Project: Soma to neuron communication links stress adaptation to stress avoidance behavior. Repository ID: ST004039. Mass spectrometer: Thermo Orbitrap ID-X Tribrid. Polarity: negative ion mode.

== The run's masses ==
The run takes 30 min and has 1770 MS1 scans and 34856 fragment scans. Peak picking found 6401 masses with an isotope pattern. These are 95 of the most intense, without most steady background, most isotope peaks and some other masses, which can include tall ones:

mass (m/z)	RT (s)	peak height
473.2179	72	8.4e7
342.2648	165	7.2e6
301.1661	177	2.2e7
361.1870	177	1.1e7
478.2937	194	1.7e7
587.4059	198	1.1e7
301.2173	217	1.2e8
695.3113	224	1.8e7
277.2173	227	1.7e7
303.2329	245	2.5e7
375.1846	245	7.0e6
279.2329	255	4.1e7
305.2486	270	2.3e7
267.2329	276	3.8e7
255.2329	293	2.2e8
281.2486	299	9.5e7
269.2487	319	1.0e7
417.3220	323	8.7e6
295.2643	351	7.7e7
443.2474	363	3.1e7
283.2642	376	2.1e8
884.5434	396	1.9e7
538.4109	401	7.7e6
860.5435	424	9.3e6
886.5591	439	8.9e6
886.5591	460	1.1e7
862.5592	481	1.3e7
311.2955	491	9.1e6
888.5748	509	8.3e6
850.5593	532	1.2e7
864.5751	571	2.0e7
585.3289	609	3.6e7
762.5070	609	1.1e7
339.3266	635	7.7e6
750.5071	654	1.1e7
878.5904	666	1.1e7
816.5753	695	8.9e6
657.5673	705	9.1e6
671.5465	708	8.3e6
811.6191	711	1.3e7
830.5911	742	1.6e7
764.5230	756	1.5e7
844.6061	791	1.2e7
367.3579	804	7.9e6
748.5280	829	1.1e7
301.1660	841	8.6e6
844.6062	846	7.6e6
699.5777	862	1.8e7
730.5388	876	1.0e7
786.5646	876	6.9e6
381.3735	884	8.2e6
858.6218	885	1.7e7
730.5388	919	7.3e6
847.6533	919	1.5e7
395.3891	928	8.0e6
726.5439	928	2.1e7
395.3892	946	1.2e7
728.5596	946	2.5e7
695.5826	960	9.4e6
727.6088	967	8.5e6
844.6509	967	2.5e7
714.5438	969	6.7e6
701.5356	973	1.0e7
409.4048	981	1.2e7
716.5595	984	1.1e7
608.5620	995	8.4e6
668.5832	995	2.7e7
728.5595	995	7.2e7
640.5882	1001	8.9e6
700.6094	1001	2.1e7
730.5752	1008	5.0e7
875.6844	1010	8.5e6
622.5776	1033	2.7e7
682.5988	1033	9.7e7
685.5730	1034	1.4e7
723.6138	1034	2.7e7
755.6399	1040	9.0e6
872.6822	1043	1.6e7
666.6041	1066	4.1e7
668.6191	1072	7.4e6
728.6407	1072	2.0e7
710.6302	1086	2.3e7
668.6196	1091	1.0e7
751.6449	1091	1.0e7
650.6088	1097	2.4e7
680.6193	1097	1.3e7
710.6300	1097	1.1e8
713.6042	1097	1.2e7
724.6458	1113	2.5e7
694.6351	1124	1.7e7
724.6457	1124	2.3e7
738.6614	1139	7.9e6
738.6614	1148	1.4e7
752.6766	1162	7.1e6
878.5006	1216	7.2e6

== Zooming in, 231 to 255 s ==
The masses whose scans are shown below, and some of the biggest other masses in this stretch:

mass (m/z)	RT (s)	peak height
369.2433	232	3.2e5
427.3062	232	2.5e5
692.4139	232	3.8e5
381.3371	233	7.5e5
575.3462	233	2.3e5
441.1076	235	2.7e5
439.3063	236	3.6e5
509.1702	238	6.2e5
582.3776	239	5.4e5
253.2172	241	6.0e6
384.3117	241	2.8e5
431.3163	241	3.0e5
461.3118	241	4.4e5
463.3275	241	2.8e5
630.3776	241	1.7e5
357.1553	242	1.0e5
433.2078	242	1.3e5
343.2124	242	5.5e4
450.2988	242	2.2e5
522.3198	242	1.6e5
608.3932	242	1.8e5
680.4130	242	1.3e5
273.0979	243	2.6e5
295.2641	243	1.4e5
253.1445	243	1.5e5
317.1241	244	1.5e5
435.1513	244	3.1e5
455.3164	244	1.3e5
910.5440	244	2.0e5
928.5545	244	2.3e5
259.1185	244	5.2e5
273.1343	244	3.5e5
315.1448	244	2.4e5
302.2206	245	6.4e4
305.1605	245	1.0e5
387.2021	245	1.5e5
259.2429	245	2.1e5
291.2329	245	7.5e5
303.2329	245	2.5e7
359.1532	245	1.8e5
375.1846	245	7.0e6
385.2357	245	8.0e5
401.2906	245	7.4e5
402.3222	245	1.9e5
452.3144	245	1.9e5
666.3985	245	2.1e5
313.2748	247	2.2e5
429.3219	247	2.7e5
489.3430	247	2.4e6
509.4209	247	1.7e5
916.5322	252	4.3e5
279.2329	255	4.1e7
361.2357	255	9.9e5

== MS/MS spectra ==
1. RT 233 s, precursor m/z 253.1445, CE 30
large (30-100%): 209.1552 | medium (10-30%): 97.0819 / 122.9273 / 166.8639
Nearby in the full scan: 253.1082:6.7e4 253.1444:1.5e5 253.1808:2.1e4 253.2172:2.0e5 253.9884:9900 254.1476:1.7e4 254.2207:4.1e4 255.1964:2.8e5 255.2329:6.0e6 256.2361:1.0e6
Likely formula C14H22O4 ([M-H]-, ion C14H21O4-). Confidence 0.73. The spectrum may be mixed.
Structure candidates for C14H22O4 [M-H]-, most likely first: 0.26 C=C1C(=O)OC(CCCCCCCC)C1C(=O)O | 0.04 4-methyl-2-octyl-5-oxo-2H-furan-3-carboxylic acid, CCCCCCCCC1OC(=O)C(C)=C1C(=O)O | 0.70 not listed
Fragment ions: 209.1552: C13H21O2-

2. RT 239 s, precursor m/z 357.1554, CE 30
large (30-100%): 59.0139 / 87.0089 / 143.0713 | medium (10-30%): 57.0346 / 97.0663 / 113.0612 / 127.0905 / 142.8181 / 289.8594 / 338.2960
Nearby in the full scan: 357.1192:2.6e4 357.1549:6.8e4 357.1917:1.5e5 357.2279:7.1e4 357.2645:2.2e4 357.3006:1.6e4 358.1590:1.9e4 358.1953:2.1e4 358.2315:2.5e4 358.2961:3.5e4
Composition C17H25O8-; not identified further. Confidence 0.96.
Fragment ions: 57.0346: C3H5O- | 59.0139: C2H3O2- | 87.0089: C3H3O3- | 97.0663: C6H9O- | 113.0612: C6H9O2- | 143.0713: C7H11O3-

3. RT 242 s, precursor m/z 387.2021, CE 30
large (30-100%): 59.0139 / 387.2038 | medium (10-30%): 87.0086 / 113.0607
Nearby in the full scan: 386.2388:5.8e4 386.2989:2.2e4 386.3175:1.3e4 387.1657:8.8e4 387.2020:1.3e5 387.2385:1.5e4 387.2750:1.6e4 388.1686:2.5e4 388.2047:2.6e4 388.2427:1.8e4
Composition C19H31O8-; not identified further. Confidence 0.98.
Fragment ions: 59.0139: C2H3O2- | 87.0086: C3H3O3- | 113.0607: C6H9O2- | 387.2038: C19H31O8- precursor

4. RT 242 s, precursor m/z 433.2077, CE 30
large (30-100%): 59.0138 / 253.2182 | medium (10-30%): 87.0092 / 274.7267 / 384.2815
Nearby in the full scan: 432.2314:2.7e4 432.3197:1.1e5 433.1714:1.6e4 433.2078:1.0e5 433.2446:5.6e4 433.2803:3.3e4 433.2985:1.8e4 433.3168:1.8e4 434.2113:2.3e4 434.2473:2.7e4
Ion formula probably C20H33O10-. Confidence 0.74. The spectrum may be mixed.
Fragment ions: 59.0138: C2H3O2- | 87.0092: C3H3O3- | 253.2182: C16H29O2-

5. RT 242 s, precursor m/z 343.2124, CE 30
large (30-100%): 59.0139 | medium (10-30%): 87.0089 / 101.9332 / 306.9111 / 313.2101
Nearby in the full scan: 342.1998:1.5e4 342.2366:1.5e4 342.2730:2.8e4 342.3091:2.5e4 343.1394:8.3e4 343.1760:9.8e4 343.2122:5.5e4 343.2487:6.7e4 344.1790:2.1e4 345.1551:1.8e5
Composition C18H31O6-; not identified further. Confidence 0.95.
Fragment ions: 59.0139: C2H3O2- | 87.0089: C3H3O3-

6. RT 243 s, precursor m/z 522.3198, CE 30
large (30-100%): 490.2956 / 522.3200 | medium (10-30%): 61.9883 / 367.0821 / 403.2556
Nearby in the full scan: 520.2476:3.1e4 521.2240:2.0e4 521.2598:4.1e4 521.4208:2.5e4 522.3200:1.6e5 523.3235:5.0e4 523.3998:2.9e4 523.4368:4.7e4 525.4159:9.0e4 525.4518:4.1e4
Ion formula probably C25H49NO8P-. This scan alone may not settle the call.

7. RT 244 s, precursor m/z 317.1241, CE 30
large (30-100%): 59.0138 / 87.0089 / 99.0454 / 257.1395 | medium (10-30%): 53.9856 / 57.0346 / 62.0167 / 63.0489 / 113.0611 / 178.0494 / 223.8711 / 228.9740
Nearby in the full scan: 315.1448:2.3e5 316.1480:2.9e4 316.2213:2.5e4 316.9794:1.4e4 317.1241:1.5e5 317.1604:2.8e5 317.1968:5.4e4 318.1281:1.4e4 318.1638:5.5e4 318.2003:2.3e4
Composition C14H21O8-; not identified further. This scan alone may not settle the call. Confidence 0.96. The spectrum may be mixed.
Fragment ions: 57.0346: C3H5O- | 59.0138: C2H3O2- | 87.0089: C3H3O3- | 99.0454: C5H7O2- | 113.0611: C6H9O2-

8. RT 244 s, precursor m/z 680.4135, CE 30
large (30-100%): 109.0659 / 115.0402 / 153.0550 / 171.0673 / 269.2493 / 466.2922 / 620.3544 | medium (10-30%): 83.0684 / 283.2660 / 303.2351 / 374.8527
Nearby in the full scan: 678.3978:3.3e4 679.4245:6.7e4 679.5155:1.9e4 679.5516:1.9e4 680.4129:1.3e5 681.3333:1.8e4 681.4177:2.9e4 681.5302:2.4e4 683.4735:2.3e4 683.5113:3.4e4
Unassigned.

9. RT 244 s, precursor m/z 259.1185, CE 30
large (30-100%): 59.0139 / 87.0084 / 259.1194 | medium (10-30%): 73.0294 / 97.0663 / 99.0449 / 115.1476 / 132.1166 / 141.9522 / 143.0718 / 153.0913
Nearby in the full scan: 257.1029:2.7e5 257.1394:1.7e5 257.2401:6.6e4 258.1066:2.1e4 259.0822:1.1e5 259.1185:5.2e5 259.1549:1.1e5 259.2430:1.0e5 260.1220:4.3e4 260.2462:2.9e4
Composition C12H19O6-; not identified further. Confidence 1.00.
Fragment ions: 59.0139: C2H3O2- | 73.0294: C3H5O2- | 87.0084: C3H3O3- | 97.0663: C6H9O- | 99.0449: C5H7O2- | 143.0718: C7H11O3- | 153.0913: C9H13O2- | 259.1194: C12H19O6- precursor

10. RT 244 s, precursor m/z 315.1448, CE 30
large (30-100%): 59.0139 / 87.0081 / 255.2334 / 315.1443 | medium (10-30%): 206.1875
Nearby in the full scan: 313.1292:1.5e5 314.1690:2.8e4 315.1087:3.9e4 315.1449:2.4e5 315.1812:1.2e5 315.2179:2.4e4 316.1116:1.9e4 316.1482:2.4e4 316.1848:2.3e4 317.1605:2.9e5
Composition C15H23O7-; not identified further. This ion alone may not settle the call. Confidence 0.93.
Fragment ions: 59.0139: C2H3O2- | 87.0081: C3H3O3- | 315.1443: C15H23O7- precursor

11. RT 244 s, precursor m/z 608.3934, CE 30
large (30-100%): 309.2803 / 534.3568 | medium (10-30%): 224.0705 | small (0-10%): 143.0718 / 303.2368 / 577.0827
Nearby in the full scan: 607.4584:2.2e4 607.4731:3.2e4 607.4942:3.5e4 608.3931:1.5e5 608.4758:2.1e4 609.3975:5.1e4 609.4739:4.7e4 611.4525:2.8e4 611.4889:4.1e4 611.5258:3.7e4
Tentatively the lipid LPC 20:1 or its isomer PC O-20:1 (C28H56NO7P, [M+CH3COO]-). Confidence 0.65.
Fragment ions: 143.0718: C7H11O3- | 309.2803: C20H37O2- | 534.3568: C27H53NO7P-

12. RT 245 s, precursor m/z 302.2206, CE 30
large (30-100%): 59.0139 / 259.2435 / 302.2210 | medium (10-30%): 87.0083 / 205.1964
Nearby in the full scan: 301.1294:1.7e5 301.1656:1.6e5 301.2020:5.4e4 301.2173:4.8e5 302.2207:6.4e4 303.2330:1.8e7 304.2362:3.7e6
Composition C20H29O2-; not identified further. The selected precursor is its M+1 isotope peak.

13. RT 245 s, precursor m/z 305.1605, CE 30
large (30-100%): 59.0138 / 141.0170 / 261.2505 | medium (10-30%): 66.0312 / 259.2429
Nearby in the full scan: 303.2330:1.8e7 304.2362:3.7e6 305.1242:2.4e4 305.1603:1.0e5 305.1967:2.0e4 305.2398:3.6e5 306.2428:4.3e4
Ion formula probably C14H25O7-. This scan alone may not settle the call. Confidence 0.88. The spectrum may be mixed.
Fragment ions: 59.0138: C2H3O2-

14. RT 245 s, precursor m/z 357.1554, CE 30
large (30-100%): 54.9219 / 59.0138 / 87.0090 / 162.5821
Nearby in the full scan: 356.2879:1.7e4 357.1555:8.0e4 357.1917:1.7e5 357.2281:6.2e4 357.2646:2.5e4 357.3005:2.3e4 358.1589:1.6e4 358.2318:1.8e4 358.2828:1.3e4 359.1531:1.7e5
Ion formula probably C17H25O8-. Confidence 0.74. The spectrum may be mixed.
Fragment ions: 59.0138: C2H3O2- | 87.0090: C3H3O3-

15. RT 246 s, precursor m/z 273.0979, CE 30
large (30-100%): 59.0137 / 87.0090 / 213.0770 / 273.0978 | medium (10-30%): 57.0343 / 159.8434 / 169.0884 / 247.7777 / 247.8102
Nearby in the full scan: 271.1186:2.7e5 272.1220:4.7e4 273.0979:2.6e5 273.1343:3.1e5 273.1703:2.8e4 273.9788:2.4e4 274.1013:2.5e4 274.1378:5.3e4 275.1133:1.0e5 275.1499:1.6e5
Composition C12H17O7-; not identified further. Confidence 0.99.
Fragment ions: 57.0343: C3H5O- | 59.0137: C2H3O2- | 87.0090: C3H3O3- | 213.0770: C10H13O5- | 273.0978: C12H17O7- precursor

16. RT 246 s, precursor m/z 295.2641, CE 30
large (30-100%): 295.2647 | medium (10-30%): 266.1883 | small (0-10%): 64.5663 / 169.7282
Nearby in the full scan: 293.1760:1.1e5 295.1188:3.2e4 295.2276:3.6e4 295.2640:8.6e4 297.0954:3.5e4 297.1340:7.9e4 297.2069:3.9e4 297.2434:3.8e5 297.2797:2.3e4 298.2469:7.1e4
Ion formula probably C19H35O2-. This scan alone may not settle the call.

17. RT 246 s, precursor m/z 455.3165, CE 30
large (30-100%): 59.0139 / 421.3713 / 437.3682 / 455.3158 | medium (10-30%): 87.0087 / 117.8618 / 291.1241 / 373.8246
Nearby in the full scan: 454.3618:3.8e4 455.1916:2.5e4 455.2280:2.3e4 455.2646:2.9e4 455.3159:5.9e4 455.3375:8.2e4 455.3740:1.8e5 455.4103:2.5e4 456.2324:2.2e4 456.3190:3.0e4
No annotation. The spectrum may be mixed.

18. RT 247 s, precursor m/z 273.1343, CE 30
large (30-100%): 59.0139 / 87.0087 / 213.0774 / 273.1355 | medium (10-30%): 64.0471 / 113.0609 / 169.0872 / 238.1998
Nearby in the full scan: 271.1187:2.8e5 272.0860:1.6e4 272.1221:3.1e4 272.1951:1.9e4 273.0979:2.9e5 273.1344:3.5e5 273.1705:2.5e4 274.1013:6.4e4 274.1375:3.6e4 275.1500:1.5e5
Composition C13H21O6-; not identified further. Confidence 1.00.
Fragment ions: 59.0139: C2H3O2- | 87.0087: C3H3O3- | 113.0609: C6H9O2- | 169.0872: C9H13O3- | 213.0774: C10H13O5- | 273.1355: C13H21O6- precursor

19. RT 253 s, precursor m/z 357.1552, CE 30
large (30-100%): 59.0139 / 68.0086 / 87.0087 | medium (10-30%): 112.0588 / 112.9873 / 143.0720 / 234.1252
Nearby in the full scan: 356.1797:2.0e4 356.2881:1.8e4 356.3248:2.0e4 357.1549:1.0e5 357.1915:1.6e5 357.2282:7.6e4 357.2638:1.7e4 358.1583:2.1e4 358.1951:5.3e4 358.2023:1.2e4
Composition C17H25O8-; not identified further. Confidence 0.96.
Fragment ions: 59.0139: C2H3O2- | 87.0087: C3H3O3- | 112.9873: C4HO4- | 143.0720: C7H11O3-

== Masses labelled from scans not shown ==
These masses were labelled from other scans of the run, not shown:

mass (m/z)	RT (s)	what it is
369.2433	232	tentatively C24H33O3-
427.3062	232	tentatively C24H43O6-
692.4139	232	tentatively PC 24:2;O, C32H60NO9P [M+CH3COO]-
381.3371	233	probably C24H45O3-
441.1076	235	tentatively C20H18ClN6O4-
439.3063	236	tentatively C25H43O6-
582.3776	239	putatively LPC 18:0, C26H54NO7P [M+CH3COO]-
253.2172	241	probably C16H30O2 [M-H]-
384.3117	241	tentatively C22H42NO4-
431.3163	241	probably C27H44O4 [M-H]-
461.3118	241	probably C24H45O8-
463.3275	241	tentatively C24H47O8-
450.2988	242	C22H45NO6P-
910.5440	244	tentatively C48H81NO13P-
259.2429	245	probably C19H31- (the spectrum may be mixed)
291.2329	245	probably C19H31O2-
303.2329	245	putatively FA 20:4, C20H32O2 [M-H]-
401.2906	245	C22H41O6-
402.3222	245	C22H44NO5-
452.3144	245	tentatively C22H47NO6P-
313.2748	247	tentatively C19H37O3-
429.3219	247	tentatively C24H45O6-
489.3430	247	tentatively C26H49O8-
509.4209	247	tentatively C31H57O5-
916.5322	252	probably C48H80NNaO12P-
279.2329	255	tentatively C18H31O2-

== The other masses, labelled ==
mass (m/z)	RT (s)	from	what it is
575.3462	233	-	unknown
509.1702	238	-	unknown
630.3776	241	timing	probably [M-H+CH3COONa]- of the molecule that gives 608.3932 (tentatively LPC 20:1 or its isomer PC O-20:1)
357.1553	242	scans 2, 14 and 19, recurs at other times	C17H25O8- (perhaps background, or a peak's tail)
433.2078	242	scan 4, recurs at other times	tentatively C20H33O10- (the spectrum may be mixed) (perhaps background, or a peak's tail)
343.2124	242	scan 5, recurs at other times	C18H31O6- (perhaps background, or a peak's tail)
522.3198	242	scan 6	tentatively C25H49NO8P-
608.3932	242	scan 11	tentatively LPC 20:1 or its isomer PC O-20:1, C28H56NO7P [M+CH3COO]-
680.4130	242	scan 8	unknown
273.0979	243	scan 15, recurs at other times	C12H17O7- (perhaps background, or a peak's tail)
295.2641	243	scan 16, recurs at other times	tentatively C19H35O2- (perhaps background, or a peak's tail)
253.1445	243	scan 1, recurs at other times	probably C14H22O4 [M-H]- (the spectrum may be mixed) (perhaps background, or a peak's tail)
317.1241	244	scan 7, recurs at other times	probably C14H21O8- (the spectrum may be mixed) (perhaps background, or a peak's tail)
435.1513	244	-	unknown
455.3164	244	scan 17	unknown
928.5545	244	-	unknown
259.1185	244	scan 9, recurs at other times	C12H19O6- (perhaps background, or a peak's tail)
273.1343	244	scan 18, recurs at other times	C13H21O6- (perhaps background, or a peak's tail)
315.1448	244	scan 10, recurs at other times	probably C15H23O7- (perhaps background, or a peak's tail)
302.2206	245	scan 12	perhaps an isotope peak of C20H29O2-
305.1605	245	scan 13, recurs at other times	tentatively C14H25O7- (the spectrum may be mixed) (perhaps background, or a peak's tail)
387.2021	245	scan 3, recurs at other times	C19H31O8- (perhaps background, or a peak's tail)
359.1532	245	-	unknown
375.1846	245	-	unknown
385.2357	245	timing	probably [M-H+CH3COONa]- of the molecule that gives 303.2329 (putatively FA 20:4)
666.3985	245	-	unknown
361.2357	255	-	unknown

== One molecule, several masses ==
- At 242 s, 2 masses probably come from one molecule, tentatively LPC 20:1 or its isomer PC O-20:1 (C28H56NO7P): 608.3932 [M+CH3COO]- and 630.3776 [M-H+CH3COONa]-.
- At 245 s, 2 masses probably come from one molecule, putatively FA 20:4 (C20H32O2): 303.2329 [M-H]- and 385.2357 [M-H+CH3COONa]-.